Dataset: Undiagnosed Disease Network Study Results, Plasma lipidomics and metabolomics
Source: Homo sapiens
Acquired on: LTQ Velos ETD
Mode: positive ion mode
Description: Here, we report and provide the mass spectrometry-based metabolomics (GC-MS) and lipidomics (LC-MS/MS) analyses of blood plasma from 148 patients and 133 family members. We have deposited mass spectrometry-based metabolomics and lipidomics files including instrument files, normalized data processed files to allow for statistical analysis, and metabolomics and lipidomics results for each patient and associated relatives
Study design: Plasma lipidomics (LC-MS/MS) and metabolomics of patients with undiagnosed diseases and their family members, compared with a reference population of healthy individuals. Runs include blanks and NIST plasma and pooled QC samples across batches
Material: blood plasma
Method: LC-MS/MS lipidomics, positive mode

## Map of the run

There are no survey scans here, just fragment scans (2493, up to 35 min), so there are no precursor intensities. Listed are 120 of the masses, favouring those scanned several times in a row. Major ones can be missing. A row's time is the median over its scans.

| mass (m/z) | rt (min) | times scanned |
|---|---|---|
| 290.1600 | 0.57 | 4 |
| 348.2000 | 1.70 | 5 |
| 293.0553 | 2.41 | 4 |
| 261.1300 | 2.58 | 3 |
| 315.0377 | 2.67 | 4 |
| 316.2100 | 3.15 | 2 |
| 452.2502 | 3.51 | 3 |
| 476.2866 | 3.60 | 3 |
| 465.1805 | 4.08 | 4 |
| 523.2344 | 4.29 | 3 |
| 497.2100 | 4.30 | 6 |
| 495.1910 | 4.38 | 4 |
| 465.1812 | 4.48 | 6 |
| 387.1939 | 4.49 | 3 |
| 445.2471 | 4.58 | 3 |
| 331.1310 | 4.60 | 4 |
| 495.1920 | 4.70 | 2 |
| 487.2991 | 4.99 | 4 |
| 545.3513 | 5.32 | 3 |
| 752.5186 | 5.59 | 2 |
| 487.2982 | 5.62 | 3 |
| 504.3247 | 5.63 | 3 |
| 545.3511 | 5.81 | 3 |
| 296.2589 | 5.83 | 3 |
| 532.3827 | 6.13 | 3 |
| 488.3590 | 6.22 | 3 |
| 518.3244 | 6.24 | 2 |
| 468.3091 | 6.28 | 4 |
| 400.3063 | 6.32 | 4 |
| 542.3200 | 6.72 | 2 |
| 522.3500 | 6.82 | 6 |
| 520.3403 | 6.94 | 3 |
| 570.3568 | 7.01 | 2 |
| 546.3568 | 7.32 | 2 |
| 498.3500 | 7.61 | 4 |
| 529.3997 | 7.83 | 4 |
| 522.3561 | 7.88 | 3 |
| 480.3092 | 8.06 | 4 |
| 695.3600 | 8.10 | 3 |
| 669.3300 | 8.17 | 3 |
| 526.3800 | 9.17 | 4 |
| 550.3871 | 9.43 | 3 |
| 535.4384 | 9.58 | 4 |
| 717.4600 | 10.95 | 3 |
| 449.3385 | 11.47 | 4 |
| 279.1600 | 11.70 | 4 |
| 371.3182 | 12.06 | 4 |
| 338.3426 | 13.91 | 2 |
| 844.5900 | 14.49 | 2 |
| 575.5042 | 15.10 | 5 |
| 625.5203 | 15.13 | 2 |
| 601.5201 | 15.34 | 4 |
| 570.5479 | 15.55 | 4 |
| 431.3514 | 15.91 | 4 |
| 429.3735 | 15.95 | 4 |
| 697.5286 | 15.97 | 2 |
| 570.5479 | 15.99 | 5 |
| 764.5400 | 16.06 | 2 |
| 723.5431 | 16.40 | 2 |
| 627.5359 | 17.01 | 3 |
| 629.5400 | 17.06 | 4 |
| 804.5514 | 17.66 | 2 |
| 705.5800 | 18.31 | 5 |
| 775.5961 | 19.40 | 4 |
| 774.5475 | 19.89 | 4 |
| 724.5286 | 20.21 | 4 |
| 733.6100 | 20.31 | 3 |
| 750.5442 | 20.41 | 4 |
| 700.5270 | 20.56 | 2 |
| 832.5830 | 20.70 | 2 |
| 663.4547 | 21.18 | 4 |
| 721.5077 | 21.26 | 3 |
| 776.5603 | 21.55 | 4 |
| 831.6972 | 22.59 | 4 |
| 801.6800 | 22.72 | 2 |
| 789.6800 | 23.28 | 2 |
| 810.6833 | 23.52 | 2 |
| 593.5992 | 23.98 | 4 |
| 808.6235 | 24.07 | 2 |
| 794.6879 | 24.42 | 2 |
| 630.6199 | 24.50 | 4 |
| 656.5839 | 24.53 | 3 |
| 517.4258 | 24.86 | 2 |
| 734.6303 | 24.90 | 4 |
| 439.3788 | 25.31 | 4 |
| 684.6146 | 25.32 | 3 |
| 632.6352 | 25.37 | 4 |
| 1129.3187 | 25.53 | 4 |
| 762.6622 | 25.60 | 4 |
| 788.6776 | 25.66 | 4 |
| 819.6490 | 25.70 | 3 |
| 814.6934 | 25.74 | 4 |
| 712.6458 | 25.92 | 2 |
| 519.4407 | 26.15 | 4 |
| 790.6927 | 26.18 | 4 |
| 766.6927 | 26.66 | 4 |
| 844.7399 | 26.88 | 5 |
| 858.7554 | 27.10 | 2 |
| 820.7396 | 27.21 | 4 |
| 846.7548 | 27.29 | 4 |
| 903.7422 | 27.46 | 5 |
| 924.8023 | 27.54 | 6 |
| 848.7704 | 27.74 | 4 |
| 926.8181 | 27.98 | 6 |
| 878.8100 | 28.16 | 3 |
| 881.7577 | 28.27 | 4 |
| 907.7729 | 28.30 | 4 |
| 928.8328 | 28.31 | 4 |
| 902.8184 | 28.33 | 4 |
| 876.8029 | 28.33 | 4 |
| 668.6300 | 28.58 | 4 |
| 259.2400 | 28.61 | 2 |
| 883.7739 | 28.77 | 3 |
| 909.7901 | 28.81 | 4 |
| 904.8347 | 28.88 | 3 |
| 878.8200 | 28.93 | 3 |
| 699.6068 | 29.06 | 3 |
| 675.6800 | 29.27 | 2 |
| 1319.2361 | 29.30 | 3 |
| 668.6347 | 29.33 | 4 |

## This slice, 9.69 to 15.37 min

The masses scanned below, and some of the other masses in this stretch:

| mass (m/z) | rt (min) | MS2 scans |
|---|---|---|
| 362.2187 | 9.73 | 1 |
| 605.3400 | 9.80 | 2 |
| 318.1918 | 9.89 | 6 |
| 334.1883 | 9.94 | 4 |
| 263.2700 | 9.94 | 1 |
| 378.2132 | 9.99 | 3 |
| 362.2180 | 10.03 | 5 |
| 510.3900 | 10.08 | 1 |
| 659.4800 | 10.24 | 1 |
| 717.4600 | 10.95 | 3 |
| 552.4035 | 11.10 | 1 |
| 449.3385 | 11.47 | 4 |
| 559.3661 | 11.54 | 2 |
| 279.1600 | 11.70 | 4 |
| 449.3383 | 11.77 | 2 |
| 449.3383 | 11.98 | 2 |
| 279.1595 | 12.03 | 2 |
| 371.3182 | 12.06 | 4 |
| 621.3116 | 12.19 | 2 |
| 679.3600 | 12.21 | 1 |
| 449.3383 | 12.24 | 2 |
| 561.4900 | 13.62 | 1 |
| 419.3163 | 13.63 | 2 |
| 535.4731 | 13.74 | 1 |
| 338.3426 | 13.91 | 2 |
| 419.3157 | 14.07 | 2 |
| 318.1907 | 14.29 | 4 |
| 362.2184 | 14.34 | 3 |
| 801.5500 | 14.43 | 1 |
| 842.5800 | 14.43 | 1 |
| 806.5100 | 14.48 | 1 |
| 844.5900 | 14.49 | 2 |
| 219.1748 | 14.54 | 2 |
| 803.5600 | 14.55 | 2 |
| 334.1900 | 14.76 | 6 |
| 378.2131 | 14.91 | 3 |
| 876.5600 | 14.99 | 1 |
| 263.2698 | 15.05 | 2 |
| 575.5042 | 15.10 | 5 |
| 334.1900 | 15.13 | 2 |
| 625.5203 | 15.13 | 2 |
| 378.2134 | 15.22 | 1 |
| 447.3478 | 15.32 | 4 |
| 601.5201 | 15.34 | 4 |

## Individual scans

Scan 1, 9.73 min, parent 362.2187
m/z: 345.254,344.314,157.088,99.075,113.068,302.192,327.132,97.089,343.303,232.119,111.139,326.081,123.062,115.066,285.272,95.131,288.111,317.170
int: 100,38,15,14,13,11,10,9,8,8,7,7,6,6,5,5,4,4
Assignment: Ion formula probably C17H32NO7+. A better scan would help confirm this.

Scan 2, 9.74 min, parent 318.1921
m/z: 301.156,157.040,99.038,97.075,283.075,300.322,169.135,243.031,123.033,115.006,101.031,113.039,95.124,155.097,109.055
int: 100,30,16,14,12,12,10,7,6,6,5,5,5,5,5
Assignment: The ion is C15H28NO6+. A better scan would help confirm this. Much of the strong signal is not assigned to this ion.

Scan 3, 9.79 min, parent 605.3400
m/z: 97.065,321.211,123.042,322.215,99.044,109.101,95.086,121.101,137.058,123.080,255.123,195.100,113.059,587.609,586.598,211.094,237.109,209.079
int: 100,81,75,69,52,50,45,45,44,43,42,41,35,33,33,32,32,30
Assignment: By mass alone: 121.101 C9H13+, 109.101 C8H13+, 95.086 C7H11+. Formula: undetermined. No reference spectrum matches.

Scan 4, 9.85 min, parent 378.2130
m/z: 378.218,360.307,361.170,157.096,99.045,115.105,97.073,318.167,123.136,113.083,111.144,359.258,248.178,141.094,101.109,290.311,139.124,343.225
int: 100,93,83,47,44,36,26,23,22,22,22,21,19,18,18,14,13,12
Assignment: By mass alone: 99.045 C5H7O2+. Formula: undetermined. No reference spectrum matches.

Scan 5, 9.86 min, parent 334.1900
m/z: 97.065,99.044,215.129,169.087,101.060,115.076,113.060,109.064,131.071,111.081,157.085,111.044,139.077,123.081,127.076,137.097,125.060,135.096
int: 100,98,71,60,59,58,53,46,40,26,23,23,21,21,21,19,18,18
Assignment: By mass alone: 169.087 C9H13O3+, 115.076 C6H11O2+, 113.060 C6H9O2+, 101.060 C5H9O2+, 99.044 C5H7O2+. Formula: undetermined. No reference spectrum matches.

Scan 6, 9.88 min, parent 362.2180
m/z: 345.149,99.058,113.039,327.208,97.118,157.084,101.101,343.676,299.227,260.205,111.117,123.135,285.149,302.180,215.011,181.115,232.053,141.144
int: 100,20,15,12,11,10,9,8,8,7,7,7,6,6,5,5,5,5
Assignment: The ion is C17H32NO7+. A better scan would help confirm this.

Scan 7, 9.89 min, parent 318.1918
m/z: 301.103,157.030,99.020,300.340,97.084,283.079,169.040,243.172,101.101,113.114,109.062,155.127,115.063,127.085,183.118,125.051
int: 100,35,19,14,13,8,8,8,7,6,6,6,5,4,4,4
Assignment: The ion is C15H28NO6+. A better scan would help confirm this. Much of the strong signal is not assigned to this ion.

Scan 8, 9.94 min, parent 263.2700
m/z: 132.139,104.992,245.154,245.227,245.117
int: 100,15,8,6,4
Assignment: Ion formula probably C14H35N2O2+.

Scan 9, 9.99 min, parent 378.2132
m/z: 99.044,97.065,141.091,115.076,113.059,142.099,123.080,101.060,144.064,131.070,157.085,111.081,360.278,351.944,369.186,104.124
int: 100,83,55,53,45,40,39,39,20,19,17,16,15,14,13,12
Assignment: Ion formula probably C17H32NO8+. A better scan would help confirm this.

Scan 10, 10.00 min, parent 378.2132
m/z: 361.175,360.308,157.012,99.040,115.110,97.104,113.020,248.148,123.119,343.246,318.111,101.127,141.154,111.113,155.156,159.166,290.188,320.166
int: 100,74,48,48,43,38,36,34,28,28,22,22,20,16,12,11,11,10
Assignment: Ion formula probably C17H32NO8+. A better scan would help confirm this.

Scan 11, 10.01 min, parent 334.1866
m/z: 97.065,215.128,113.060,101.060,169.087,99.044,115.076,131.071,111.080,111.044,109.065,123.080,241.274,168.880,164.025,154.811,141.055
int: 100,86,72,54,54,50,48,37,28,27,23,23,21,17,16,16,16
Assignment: Ion formula probably C15H28NO7+. This spectrum alone may not be enough to confirm it.

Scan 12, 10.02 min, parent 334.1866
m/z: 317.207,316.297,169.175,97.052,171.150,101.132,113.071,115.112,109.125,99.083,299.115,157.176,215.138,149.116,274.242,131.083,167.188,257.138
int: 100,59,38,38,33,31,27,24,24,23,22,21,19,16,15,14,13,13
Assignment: By mass alone: 171.150 C9H19N2O+, 115.112 C7H15O+, 113.071 C5H9N2O+. Formula: undetermined. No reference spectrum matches.

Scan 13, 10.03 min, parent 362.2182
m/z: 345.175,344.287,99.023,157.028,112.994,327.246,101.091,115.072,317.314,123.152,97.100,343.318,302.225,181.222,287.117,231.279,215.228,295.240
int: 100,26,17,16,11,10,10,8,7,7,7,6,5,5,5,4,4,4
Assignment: The ion is C17H32NO7+. A better scan would help confirm this.

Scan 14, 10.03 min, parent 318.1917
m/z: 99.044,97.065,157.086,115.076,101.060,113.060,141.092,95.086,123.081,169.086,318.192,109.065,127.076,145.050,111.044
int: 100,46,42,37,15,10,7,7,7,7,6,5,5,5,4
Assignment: Fragment formulas: 157.086 C8H13O3+, 115.076 C6H11O2+, 113.060 C6H9O2+, 101.060 C5H9O2+, 99.044 C5H7O2+, 97.065 C6H9O+. Ion C15H28NO6+, likely [M+NH4]+ of C15H24O6; structure open.
Possible structures for C15H24O6 [M+NH4]+ (probability): CC=COC1C(C2COC(C)(C)O2)OC2OC(C)(C)OC21: 0.11; none of these: 0.89

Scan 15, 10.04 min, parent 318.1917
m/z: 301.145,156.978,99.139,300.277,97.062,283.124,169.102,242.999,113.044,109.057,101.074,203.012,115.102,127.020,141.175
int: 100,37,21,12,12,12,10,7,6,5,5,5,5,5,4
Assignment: The ion is C15H28NO6+. A better scan would help confirm this. Much of the strong signal is not assigned to this ion.

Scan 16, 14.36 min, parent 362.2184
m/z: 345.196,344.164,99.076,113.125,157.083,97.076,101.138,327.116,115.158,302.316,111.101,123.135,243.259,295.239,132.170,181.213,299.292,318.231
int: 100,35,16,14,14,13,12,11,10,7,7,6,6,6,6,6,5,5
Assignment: The ion is C17H32NO7+. A better scan would help confirm this.

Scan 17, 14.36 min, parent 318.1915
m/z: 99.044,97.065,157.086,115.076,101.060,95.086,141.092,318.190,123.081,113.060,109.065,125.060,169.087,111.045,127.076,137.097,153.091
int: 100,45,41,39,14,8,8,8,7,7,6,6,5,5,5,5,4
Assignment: Assigned product ions: 157.086 C8H13O3+, 99.044 C5H7O2+, 97.065 C6H9O+. Ion C15H28NO6+, likely [M+NH4]+ of C15H24O6; structure open.
Possible structures for C15H24O6 [M+NH4]+ (probability): CC=COC1C(C2COC(C)(C)O2)OC2OC(C)(C)OC21: 0.11; none of these: 0.89

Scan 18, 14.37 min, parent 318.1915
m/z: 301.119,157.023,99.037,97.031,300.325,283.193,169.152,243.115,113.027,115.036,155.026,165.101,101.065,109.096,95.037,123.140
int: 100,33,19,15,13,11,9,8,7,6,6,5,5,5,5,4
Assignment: The ion is C15H28NO6+. A better scan would help confirm this. Much of the strong signal is not assigned to this ion.

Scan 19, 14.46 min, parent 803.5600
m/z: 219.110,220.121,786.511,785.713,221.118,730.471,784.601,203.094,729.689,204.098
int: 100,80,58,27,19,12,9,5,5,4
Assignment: Tentatively Irganox 3114, CC(C)(C)c1cc(Cn2c(=O)n(Cc3cc(C(C)(C)C)c(O)c(C(C)(C)C)c3)c(=O)n(Cc3cc(C(C)(C)C)c(O)c(C(C)(C)C)c3)c2=O)cc(C(C)(C)C)c1O or a related isomer (C48H69N3O6, [M+NH4]+). The selected precursor is its M+2 isotope peak.

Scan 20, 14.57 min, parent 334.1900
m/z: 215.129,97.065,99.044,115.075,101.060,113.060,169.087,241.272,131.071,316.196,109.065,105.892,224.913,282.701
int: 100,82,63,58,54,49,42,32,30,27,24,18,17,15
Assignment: By mass alone: 131.071 C6H11O3+, 115.075 C6H11O2+, 113.060 C6H9O2+, 99.044 C5H7O2+, 97.065 C6H9O+. Formula: undetermined. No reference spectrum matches.

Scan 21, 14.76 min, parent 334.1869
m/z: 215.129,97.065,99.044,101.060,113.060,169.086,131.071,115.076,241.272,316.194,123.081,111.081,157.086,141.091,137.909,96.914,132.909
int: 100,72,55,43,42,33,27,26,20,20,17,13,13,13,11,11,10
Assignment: Ion formula probably C15H28NO7+. This spectrum alone may not be enough to confirm it.

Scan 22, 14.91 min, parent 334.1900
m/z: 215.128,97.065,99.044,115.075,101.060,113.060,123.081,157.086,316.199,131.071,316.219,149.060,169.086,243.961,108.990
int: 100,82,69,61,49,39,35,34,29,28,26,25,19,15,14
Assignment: By mass alone: 131.071 C6H11O3+, 123.081 C8H11O+, 113.060 C6H9O2+, 101.060 C5H9O2+, 97.065 C6H9O+. Formula: undetermined. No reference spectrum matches.

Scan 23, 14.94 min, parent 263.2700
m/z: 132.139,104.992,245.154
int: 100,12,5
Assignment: Ion formula probably C14H35N2O2+.

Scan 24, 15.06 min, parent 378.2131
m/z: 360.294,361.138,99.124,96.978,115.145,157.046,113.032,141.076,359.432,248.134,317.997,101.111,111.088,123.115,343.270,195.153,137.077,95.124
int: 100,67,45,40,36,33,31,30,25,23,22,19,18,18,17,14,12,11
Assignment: Formula: undetermined. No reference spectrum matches.

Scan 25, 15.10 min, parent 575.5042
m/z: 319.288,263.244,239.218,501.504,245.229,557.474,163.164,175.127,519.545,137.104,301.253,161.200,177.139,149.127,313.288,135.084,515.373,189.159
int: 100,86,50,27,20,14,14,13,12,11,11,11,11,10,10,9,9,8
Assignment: Losses from the precursor: C2H2O3 to 501.504. Peaks explained: 501.504 C35H65O+, 301.253 C21H33O+. Ion formula probably C37H67O4+.

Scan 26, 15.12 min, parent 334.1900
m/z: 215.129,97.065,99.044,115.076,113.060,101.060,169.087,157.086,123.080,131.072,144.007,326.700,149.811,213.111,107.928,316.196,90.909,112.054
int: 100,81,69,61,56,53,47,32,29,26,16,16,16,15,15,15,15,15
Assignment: By mass alone: 169.087 C9H13O3+, 115.076 C6H11O2+, 113.060 C6H9O2+, 99.044 C5H7O2+, 97.065 C6H9O+. Formula: undetermined. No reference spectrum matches.

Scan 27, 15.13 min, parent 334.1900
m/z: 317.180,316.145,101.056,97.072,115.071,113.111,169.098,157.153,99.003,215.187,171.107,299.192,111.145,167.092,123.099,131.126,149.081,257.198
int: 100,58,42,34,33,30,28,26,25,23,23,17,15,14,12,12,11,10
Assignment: By mass alone: 169.098 C8H13N2O2+. Formula: undetermined. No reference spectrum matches.

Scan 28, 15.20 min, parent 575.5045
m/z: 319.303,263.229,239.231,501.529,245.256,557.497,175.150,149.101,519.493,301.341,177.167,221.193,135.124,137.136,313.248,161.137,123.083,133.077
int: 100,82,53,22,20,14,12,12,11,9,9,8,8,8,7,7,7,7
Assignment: Ion formula probably C37H67O4+.

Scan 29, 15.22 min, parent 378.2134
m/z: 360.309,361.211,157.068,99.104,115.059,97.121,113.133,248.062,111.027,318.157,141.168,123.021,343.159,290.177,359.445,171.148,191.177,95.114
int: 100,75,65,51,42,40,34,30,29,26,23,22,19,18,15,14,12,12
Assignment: By mass alone: 113.133 C8H17+. Formula: undetermined. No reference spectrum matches.

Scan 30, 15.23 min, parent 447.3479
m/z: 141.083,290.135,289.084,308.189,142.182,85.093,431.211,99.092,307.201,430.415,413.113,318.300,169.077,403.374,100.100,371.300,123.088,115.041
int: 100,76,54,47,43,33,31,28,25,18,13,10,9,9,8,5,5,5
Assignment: Ion formula probably C28H47O4+. A better scan would help confirm this. Much of the strong signal is not assigned to this ion.

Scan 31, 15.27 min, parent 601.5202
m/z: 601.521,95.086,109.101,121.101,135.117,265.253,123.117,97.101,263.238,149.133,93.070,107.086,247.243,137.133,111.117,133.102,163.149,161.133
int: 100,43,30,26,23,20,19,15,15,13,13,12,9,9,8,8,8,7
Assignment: Assigned ions: 265.253 C18H33O+, 135.117 C10H15+, 123.117 C9H15+, 121.101 C9H13+, 109.101 C8H13+, 95.086 C7H11+. Ion C39H69O4+, likely [M+H-H2O]+ of C39H70O5; structure open.

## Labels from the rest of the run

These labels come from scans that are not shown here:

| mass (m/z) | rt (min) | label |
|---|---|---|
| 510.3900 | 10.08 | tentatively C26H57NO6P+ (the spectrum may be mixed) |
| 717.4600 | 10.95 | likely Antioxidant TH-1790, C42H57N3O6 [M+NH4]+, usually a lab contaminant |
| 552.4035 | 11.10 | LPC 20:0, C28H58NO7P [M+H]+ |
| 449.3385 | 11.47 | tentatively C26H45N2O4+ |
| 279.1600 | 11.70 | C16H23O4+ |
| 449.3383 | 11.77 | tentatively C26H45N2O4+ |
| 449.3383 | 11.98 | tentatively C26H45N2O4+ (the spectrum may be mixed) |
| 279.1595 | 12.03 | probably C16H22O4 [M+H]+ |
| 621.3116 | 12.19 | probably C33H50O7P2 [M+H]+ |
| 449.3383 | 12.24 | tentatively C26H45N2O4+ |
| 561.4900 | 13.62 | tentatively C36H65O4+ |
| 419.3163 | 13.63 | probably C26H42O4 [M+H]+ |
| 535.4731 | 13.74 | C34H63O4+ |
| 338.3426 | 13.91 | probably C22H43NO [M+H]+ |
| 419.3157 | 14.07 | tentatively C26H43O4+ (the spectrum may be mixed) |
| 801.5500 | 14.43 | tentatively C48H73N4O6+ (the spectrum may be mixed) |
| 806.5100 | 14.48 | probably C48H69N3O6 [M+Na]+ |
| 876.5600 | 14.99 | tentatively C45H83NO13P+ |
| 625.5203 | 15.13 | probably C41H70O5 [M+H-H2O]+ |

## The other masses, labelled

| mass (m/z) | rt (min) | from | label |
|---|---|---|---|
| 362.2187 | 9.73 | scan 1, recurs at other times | tentatively C17H32NO7+ (perhaps background, or a peak's tail) |
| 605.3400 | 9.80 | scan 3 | unassigned |
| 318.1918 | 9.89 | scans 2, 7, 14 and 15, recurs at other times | probably C15H24O6 [M+NH4]+ (perhaps background, or a peak's tail) |
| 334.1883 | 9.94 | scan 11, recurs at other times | tentatively C15H28NO7+ (perhaps background, or a peak's tail) |
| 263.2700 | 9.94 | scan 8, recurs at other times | tentatively C14H35N2O2+ (perhaps background, or a peak's tail) |
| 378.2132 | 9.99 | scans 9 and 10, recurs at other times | tentatively C17H32NO8+ (perhaps background, or a peak's tail) |
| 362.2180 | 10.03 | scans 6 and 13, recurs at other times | probably C17H32NO7+ (perhaps background, or a peak's tail) |
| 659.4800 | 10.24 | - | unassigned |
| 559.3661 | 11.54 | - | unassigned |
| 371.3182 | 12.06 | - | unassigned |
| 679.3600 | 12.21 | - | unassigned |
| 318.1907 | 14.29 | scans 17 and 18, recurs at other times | probably C15H24O6 [M+NH4]+ (perhaps background, or a peak's tail) |
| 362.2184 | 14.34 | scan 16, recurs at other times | probably C17H32NO7+ (perhaps background, or a peak's tail) |
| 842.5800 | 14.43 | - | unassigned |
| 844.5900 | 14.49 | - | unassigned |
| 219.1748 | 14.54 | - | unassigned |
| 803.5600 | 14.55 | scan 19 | perhaps an isotope peak of C48H73N4O6+ |
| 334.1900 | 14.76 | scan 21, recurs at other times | tentatively C15H28NO7+ (perhaps background, or a peak's tail) |
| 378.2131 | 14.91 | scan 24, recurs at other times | unassigned (perhaps background, or a peak's tail) |
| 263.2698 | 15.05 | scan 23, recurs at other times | tentatively C14H35N2O2+ (perhaps background, or a peak's tail) |
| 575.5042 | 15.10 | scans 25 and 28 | tentatively C37H67O4+ |
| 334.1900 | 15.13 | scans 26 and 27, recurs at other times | unassigned (perhaps background, or a peak's tail) |
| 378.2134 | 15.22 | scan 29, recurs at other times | unassigned (perhaps background, or a peak's tail) |
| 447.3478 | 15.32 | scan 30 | tentatively C28H47O4+ (the spectrum may be mixed) |
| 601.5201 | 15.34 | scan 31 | probably C39H70O5 [M+H-H2O]+ |